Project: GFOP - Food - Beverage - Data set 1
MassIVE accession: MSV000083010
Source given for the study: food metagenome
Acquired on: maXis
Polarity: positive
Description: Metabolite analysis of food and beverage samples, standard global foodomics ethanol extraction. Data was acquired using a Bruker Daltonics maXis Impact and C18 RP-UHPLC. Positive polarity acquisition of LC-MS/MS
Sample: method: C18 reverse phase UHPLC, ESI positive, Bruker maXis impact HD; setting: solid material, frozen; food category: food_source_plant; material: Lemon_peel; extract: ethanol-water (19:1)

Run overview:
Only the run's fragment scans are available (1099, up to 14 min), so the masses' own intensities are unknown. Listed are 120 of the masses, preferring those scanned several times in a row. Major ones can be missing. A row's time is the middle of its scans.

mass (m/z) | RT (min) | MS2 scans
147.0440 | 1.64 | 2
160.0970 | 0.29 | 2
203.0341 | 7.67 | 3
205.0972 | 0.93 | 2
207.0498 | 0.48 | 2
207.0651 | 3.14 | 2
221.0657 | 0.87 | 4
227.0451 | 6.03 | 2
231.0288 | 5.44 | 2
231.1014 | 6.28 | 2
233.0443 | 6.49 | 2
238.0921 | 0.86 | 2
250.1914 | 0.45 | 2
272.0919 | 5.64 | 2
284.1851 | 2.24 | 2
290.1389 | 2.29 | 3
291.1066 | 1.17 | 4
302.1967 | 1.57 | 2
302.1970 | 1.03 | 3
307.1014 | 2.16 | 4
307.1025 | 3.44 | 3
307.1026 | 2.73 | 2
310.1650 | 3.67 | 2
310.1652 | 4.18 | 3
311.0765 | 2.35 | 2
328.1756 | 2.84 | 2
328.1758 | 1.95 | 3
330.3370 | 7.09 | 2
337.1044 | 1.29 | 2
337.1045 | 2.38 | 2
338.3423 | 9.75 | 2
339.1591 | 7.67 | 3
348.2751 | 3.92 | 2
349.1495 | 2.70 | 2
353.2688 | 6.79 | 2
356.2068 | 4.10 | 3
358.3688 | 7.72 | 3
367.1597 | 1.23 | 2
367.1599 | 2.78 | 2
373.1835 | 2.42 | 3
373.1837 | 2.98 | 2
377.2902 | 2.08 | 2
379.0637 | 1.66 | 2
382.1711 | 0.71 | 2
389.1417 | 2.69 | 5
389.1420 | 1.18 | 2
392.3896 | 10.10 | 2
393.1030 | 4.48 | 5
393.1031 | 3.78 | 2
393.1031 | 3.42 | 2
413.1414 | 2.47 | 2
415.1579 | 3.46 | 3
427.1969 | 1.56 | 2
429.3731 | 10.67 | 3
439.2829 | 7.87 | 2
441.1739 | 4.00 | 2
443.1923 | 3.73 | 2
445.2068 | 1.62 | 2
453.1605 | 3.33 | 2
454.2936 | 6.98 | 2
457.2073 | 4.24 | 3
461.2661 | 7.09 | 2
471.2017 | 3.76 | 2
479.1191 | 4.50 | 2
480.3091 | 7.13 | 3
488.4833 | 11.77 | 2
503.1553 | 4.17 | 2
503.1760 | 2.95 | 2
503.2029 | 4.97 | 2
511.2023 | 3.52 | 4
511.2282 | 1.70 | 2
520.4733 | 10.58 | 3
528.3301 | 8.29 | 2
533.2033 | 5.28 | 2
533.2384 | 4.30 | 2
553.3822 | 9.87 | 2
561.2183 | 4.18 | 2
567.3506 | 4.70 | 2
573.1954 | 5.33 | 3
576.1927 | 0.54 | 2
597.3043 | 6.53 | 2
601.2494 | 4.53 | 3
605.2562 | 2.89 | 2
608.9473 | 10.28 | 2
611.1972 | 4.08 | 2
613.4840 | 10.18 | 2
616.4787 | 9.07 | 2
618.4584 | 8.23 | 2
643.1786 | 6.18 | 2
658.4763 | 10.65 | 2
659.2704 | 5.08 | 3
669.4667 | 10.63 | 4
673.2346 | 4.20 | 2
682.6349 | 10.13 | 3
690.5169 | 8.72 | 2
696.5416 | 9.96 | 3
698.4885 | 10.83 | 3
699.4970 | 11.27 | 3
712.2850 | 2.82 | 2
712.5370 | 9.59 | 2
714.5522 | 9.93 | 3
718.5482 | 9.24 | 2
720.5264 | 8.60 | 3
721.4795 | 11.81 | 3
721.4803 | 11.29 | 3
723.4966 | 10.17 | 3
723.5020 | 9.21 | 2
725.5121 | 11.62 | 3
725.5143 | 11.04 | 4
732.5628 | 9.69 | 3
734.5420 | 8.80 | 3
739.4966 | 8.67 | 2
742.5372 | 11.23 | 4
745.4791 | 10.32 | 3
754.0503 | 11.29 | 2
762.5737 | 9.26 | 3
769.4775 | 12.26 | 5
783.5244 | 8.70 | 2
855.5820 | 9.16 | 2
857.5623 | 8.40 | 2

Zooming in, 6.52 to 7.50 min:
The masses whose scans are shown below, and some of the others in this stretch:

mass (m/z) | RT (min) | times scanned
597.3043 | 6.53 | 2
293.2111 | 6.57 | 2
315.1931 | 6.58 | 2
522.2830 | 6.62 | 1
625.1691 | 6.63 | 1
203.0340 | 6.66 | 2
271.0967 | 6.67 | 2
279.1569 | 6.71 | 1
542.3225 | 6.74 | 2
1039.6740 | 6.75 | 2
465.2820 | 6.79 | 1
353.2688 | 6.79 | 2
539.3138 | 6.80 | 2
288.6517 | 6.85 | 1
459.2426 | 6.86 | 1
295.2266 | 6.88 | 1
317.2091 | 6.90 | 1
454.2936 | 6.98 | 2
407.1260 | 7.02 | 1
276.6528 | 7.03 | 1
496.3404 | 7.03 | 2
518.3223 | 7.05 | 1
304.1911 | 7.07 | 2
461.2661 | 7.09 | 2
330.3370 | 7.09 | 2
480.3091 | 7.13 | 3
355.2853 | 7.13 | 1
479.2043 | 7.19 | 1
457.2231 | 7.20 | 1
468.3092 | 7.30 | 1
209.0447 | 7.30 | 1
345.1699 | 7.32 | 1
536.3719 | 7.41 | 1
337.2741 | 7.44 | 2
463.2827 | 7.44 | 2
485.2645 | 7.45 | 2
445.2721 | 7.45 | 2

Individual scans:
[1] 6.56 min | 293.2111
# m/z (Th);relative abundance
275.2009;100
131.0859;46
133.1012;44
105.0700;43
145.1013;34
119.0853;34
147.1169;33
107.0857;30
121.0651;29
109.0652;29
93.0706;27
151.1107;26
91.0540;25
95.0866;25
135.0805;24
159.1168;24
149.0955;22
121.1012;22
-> Likely formula C18H28O3 ([M+H]+, ion C18H29O3+). (p = 0.83).
Possible structures for C18H28O3 [M+H]+ (probability): 10-OPDA, CCC=CCC1C=CC(=O)C1CCCCCCCC(=O)O (0.11); 8-[3-oxo-2-[(E)-pent-2-enyl]cyclopenten-1-yl]octanoic acid, CCC=CCC1=C(CCCCCCCC(=O)O)CCC1=O (0.11); something else (0.78)

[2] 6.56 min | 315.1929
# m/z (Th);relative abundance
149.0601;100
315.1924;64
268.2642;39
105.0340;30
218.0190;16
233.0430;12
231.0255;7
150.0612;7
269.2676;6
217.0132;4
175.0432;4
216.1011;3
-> Appears at about the same time as scan 1, and the two masses fit one molecule, C18H28O3, as [M+H]+ there and [M+Na]+ here. So this ion is probably C18H28NaO3+.

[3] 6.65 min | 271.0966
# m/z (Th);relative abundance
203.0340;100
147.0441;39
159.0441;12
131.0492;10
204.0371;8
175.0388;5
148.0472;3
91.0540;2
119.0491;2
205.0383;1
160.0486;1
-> Precursor loses C5H8 to 203.0340. Assigned ions: 203.0340 C11H7O4+, 159.0441 C10H7O2+, 147.0441 C9H7O2+, 131.0492 C9H7O+. [M+H]+ of C16H14O4; best candidate, uncertain: Imperatorin, CC(C)=CCOc1c2occc2cc2ccc(=O)oc12. (p = 0.61). Class: Coumarins and derivatives.
Possible structures for C16H14O4 [M+H]+ (probability): Imperatorin, CC(C)=CCOc1c2occc2cc2ccc(=O)oc12 (0.61); isoimperatorin, CC(C)=CCOc1c2ccoc2cc2oc(=O)ccc12 (0.09); 9-(2-methylbut-3-en-2-yloxy)furo[3,2-g]chromen-7-one, C=CC(C)(C)Oc1c2occc2cc2ccc(=O)oc12 (0.09); something else (0.21)

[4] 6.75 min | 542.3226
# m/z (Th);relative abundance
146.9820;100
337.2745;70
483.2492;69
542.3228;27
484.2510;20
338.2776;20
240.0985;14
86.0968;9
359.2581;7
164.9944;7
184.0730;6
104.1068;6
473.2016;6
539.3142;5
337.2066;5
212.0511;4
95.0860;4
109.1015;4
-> Precursor loses C3H9N to 483.2492. Fragments: 483.2492 C23H41NaO7P+, 359.2581 C23H35O3+, 337.2745 C21H37O3+, 146.9820 C2H5NaO4P+, 104.1068 C5H14NO+, 86.0968 C5H12N+. Likely formula C26H50NO7P ([M+Na]+, ion C26H50NNaO7P+). (p = 0.99) Class: Glycerophospholipids.

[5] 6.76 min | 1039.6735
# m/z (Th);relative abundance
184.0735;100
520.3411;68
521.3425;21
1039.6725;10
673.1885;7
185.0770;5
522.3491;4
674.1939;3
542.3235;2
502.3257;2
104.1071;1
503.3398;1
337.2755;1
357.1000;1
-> Elutes with scan 4, and together they fit one molecule, C26H50NO7P, as [M+Na]+ there and [2M+H]+ here. The ion is then C52H101N2O14P2+.

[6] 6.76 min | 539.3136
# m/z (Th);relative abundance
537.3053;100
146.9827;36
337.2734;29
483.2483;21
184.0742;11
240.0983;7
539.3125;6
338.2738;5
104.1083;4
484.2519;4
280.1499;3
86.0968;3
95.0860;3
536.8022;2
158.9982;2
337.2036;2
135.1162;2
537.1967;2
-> Tentative composition C29H48O7P+. This ion alone may not settle the call.

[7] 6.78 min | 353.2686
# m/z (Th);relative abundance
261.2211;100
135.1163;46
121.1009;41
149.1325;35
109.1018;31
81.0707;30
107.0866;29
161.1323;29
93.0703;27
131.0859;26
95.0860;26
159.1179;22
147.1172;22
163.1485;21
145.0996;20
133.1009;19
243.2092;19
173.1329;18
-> Fragment formulas: 261.2211 C18H29O+, 149.1325 C11H17+, 135.1163 C10H15+, 121.1009 C9H13+. Likely formula C21H36O4 ([M+H]+, ion C21H37O4+). (p = 0.98) Class: Fatty Acyls.

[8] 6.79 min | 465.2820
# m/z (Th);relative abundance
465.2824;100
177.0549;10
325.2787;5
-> Tentative composition C24H42NaO7+. This ion alone may not settle the call. (p = 0.82)

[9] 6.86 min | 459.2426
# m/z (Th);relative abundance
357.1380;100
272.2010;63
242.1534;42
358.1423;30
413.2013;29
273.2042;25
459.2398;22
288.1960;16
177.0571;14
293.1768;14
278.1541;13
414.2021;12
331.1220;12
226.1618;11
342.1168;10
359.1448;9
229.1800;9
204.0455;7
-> Precursor loses C2H6O to 413.2013. Formula candidates: C24H35N4O3S+, score 0.16. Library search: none.

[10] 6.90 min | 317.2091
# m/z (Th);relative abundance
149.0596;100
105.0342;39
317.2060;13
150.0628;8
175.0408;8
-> Ion formula C18H30NaO3+; adduct and structure open. This ion alone may not settle the call. (p = 0.98)

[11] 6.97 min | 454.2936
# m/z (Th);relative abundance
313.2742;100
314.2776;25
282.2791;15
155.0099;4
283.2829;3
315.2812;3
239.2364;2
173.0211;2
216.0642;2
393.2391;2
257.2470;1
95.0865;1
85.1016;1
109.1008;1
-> Assigned product ions: 313.2742 C19H37O3+, 282.2791 C18H36NO+. lysophosphatidylethanolamine; LPE 16:0; C21H44NO7P; [M+H]+.

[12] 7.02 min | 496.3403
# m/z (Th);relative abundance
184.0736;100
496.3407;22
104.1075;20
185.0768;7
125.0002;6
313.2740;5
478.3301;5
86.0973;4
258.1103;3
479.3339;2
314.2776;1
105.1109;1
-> Fragment formulas: 478.3301 C24H49NO6P+, 313.2740 C19H37O3+, 184.0736 C5H15NO4P+, 125.0002 C2H6O4P+, 104.1075 C5H14NO+. LPC 16:0, C24H50NO7P, [M+H]+; lysophosphatidylcholine by its class-specific fragments.

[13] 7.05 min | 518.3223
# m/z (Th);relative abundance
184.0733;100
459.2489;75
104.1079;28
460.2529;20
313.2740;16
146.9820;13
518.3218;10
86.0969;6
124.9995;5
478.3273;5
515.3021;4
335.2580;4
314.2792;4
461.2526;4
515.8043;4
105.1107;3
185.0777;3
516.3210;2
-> Elutes with scan 12, and together they fit one molecule, C24H50NO7P, as [M+H]+ there and [M+Na]+ here. The ion is then C24H50NNaO7P+.

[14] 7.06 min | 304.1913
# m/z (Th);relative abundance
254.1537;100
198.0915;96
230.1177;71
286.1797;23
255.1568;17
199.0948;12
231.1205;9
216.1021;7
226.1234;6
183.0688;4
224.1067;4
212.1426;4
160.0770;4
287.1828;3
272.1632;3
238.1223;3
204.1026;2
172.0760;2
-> Peaks explained: 286.1797 C18H24NO2+, 254.1537 C17H20NO+, 230.1177 C14H16NO2+, 226.1234 C15H16NO+, 216.1021 C13H14NO2+. Ion formula C18H26NO3+; adduct and structure open. (p = 0.98)

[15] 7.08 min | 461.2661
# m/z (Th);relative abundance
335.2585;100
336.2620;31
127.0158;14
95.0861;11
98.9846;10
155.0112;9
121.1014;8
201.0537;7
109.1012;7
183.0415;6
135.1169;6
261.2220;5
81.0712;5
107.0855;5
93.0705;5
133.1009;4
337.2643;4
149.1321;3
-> Assigned product ions: 335.2585 C21H35O3+, 127.0158 C2H8O4P+, 95.0861 C7H11+. Likely formula C23H41O7P ([M+H]+, ion C23H42O7P+). (p = 1.00). Class: Glycerophospholipids.
Possible structures for C23H41O7P [M+H]+ (probability): CCC=CCC=CCC=CCCCCCCCC(=O)OCC(O)COP(=O)(O)OCC (0.44); CCC=CCC=CCC=CCCCCCCCC(=O)OC(CO)COP(=O)(O)OCC (in silico) (0.04); something else (0.52)

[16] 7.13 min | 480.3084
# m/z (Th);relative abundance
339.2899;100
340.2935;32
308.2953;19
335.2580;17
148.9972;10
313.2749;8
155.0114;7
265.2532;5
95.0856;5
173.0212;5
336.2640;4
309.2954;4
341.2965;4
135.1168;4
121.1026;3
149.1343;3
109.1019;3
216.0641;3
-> Assigned product ions: 339.2899 C21H39O3+, 335.2580 C21H35O3+, 308.2953 C20H38NO+. Level 3: LPE 18:1 | C23H46NO7P | [M+H]+.

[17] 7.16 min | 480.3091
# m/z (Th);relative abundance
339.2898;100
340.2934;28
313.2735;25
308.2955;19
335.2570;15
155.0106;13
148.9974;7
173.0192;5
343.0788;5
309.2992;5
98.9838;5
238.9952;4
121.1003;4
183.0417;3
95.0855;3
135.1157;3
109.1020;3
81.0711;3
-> Assigned product ions: 339.2898 C21H39O3+, 313.2735 C19H37O3+, 308.2955 C20H38NO+. [M+H]+ of LPE 18:1, C23H46NO7P (rule-based lipid annotation). Double-bond position and branching are not determined.

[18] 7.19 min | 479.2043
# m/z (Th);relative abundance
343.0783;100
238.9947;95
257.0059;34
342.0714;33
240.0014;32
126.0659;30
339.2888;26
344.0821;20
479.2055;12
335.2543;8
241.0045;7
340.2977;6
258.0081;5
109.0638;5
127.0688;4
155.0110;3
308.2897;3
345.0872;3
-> Fragment formulas: 343.0783 C16H16NaO7+, 257.0059 C11H6NaO6+. Tentative composition C26H32NaO7+. (p = 0.55)

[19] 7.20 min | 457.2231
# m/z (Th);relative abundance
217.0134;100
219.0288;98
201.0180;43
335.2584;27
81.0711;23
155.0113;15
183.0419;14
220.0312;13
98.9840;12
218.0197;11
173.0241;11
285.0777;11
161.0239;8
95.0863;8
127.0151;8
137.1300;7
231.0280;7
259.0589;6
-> Tentative composition C26H33O7+. (p = 0.77)

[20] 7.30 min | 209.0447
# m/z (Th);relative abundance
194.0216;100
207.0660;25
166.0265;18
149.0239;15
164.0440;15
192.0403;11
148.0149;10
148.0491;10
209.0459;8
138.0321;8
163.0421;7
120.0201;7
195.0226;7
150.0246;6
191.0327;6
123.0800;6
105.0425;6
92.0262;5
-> Precursor loses C2H4O2 to 149.0239. Likely formula C10H8O5 ([M+H]+, ion C10H9O5+). (p = 0.74).
Possible structures for C10H8O5 [M+H]+ (probability): 5,6-dimethoxy-1-benzofuran-4,7-dione, COC1=C(OC)C(=O)c2occc2C1=O (0.06); Pisonin C, COc1c(O)cc2occc(=O)c2c1O (0.05); something else (0.89)

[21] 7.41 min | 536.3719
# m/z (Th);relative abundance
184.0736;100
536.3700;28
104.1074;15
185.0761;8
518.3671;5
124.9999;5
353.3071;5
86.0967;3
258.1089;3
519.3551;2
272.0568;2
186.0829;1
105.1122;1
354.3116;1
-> Assigned ions: 184.0736 C5H15NO4P+, 124.9999 C2H6O4P+, 104.1074 C5H14NO+. Level 3: LPC 19:1 | C27H54NO7P | [M+H]+.

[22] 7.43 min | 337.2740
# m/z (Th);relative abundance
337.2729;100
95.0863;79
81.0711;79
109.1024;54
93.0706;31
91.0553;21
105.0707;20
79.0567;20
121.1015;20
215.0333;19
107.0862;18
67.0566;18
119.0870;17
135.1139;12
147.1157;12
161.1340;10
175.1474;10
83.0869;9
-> Tentative composition C21H37O3+. Possibly formed in the source.

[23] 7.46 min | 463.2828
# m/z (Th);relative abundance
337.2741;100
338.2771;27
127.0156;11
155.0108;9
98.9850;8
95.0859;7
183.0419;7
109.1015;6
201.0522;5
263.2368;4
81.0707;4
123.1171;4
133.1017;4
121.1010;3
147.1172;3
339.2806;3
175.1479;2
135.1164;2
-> Fragments: 337.2741 C21H37O3+, 183.0419 C5H12O5P+, 155.0108 C3H8O5P+, 127.0156 C2H8O4P+, 98.9850 H4O4P+, 95.0859 C7H11+. Tentatively CCCCCC=CCC=CCCCCCCCC(=O)OCC(O)COP(=O)(O)OCC or a related isomer (C23H43O7P, [M+H]+). (p = 0.53).
Possible structures for C23H43O7P [M+H]+ (probability): CCCCCC=CCC=CCCCCCCCC(=O)OCC(O)COP(=O)(O)OCC (0.41); CCCCCC=CCC=CCCCCCCCC(=O)OC(CO)COP(=O)(O)OCC (in silico) (0.05); something else (0.54)

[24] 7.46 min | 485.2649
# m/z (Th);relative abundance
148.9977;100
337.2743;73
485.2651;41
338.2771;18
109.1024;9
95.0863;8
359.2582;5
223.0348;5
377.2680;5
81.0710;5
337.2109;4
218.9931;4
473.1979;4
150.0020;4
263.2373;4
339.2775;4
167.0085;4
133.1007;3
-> Elutes with scan 23, and the two masses fit one molecule, C23H43O7P, as [M+H]+ there and [M+Na]+ here. Fragment formulas: 337.2743 C21H37O3+, 148.9977 C2H7NaO4P+. Tentatively CCCCCC=CCC=CCCCCCCCC(=O)OCC(O)COP(=O)(O)OCC or a related isomer (C23H43O7P, [M+Na]+). (p = 0.52). Class: Glycerophospholipids.
Possible structures for C23H43O7P [M+Na]+ (probability): CCCCCC=CCC=CCCCCCCCC(=O)OCC(O)COP(=O)(O)OCC (0.35); CCCCCC=CCC=CCCCCCCCC(=O)OCC(O)COP(=O)(OC)OC (in silico) (0.07); something else (0.58)

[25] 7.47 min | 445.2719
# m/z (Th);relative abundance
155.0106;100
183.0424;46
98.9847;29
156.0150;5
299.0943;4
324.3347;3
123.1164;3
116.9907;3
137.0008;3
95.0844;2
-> Appears at about the same time as scan 23, and the two masses fit one molecule, C23H43O7P, as [M+H]+ there and [M+H-H2O]+ here. So this ion is probably C23H42O6P+.

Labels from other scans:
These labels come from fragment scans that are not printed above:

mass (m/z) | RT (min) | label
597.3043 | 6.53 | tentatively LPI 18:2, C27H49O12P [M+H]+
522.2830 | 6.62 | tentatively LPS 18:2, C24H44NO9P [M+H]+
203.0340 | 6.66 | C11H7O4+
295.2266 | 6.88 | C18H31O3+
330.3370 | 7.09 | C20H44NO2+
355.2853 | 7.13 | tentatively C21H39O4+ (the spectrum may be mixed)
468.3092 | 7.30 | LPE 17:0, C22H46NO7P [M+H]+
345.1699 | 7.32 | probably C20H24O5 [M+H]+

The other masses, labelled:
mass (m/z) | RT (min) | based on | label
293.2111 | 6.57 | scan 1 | probably C18H28O3 [M+H]+
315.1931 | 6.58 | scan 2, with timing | probably [M+Na]+ of the molecule that gives 293.2111 (C18H28O3)
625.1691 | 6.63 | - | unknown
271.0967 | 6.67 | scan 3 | tentatively Imperatorin, C16H14O4 [M+H]+
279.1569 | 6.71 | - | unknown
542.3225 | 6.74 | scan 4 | probably C26H50NO7P [M+Na]+
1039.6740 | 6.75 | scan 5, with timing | probably [2M+H]+ of the molecule that gives 542.3225 (C26H50NO7P)
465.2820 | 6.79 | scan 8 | tentatively C24H42NaO7+
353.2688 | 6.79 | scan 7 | probably C21H36O4 [M+H]+
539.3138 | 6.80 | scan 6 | tentatively C29H48O7P+
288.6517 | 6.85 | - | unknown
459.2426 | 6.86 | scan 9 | unknown
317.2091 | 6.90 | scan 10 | probably C18H30NaO3+
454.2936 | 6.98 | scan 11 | LPE 16:0, C21H44NO7P [M+H]+
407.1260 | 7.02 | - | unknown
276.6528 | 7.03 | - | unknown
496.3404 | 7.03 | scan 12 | LPC 16:0, C24H50NO7P [M+H]+
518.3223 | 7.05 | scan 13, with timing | probably [M+Na]+ of the molecule that gives 496.3404 (LPC 16:0)
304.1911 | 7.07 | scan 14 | C18H26NO3+
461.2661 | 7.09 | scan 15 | probably C23H41O7P [M+H]+
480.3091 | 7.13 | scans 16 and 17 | LPE 18:1, C23H46NO7P [M+H]+
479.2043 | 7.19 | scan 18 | tentatively C26H32NaO7+
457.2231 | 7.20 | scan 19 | tentatively C26H33O7+
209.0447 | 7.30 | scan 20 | probably C10H8O5 [M+H]+
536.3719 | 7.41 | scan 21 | LPC 19:1, C27H54NO7P [M+H]+
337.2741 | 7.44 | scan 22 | tentatively C21H37O3+
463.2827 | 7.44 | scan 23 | tentatively CCCCCC=CCC=CCCCCCCCC(=O)OCC(O)COP(=O)(O)OCC or an isomer, C23H43O7P [M+H]+
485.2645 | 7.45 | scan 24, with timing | probably [M+Na]+ of the molecule that gives 463.2827 (tentatively CCCCCC=CCC=CCCCCCCCC(=O)OCC(O)COP(=O)(O)OCC or an isomer)
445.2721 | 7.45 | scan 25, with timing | probably [M+H-H2O]+ of the molecule that gives 463.2827 (tentatively CCCCCC=CCC=CCCCCCCCC(=O)OCC(O)COP(=O)(O)OCC or an isomer)

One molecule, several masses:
- At 6.57 min, 2 masses probably come from one molecule, C18H28O3: 293.2111 [M+H]+ and 315.1931 [M+Na]+.
- At 6.74 min, 2 masses probably come from one molecule, C26H50NO7P: 542.3225 [M+Na]+ and 1039.6740 [2M+H]+.
- At 7.03 min, 2 masses probably come from one molecule, LPC 16:0 (C24H50NO7P): 496.3404 [M+H]+ and 518.3223 [M+Na]+.
- At 7.44 min, 3 masses probably come from one molecule, tentatively CCCCCC=CCC=CCCCCCCCC(=O)OCC(O)COP(=O)(O)OCC or an isomer (C23H43O7P): 463.2827 [M+H]+, 485.2645 [M+Na]+ and 445.2721 [M+H-H2O]+.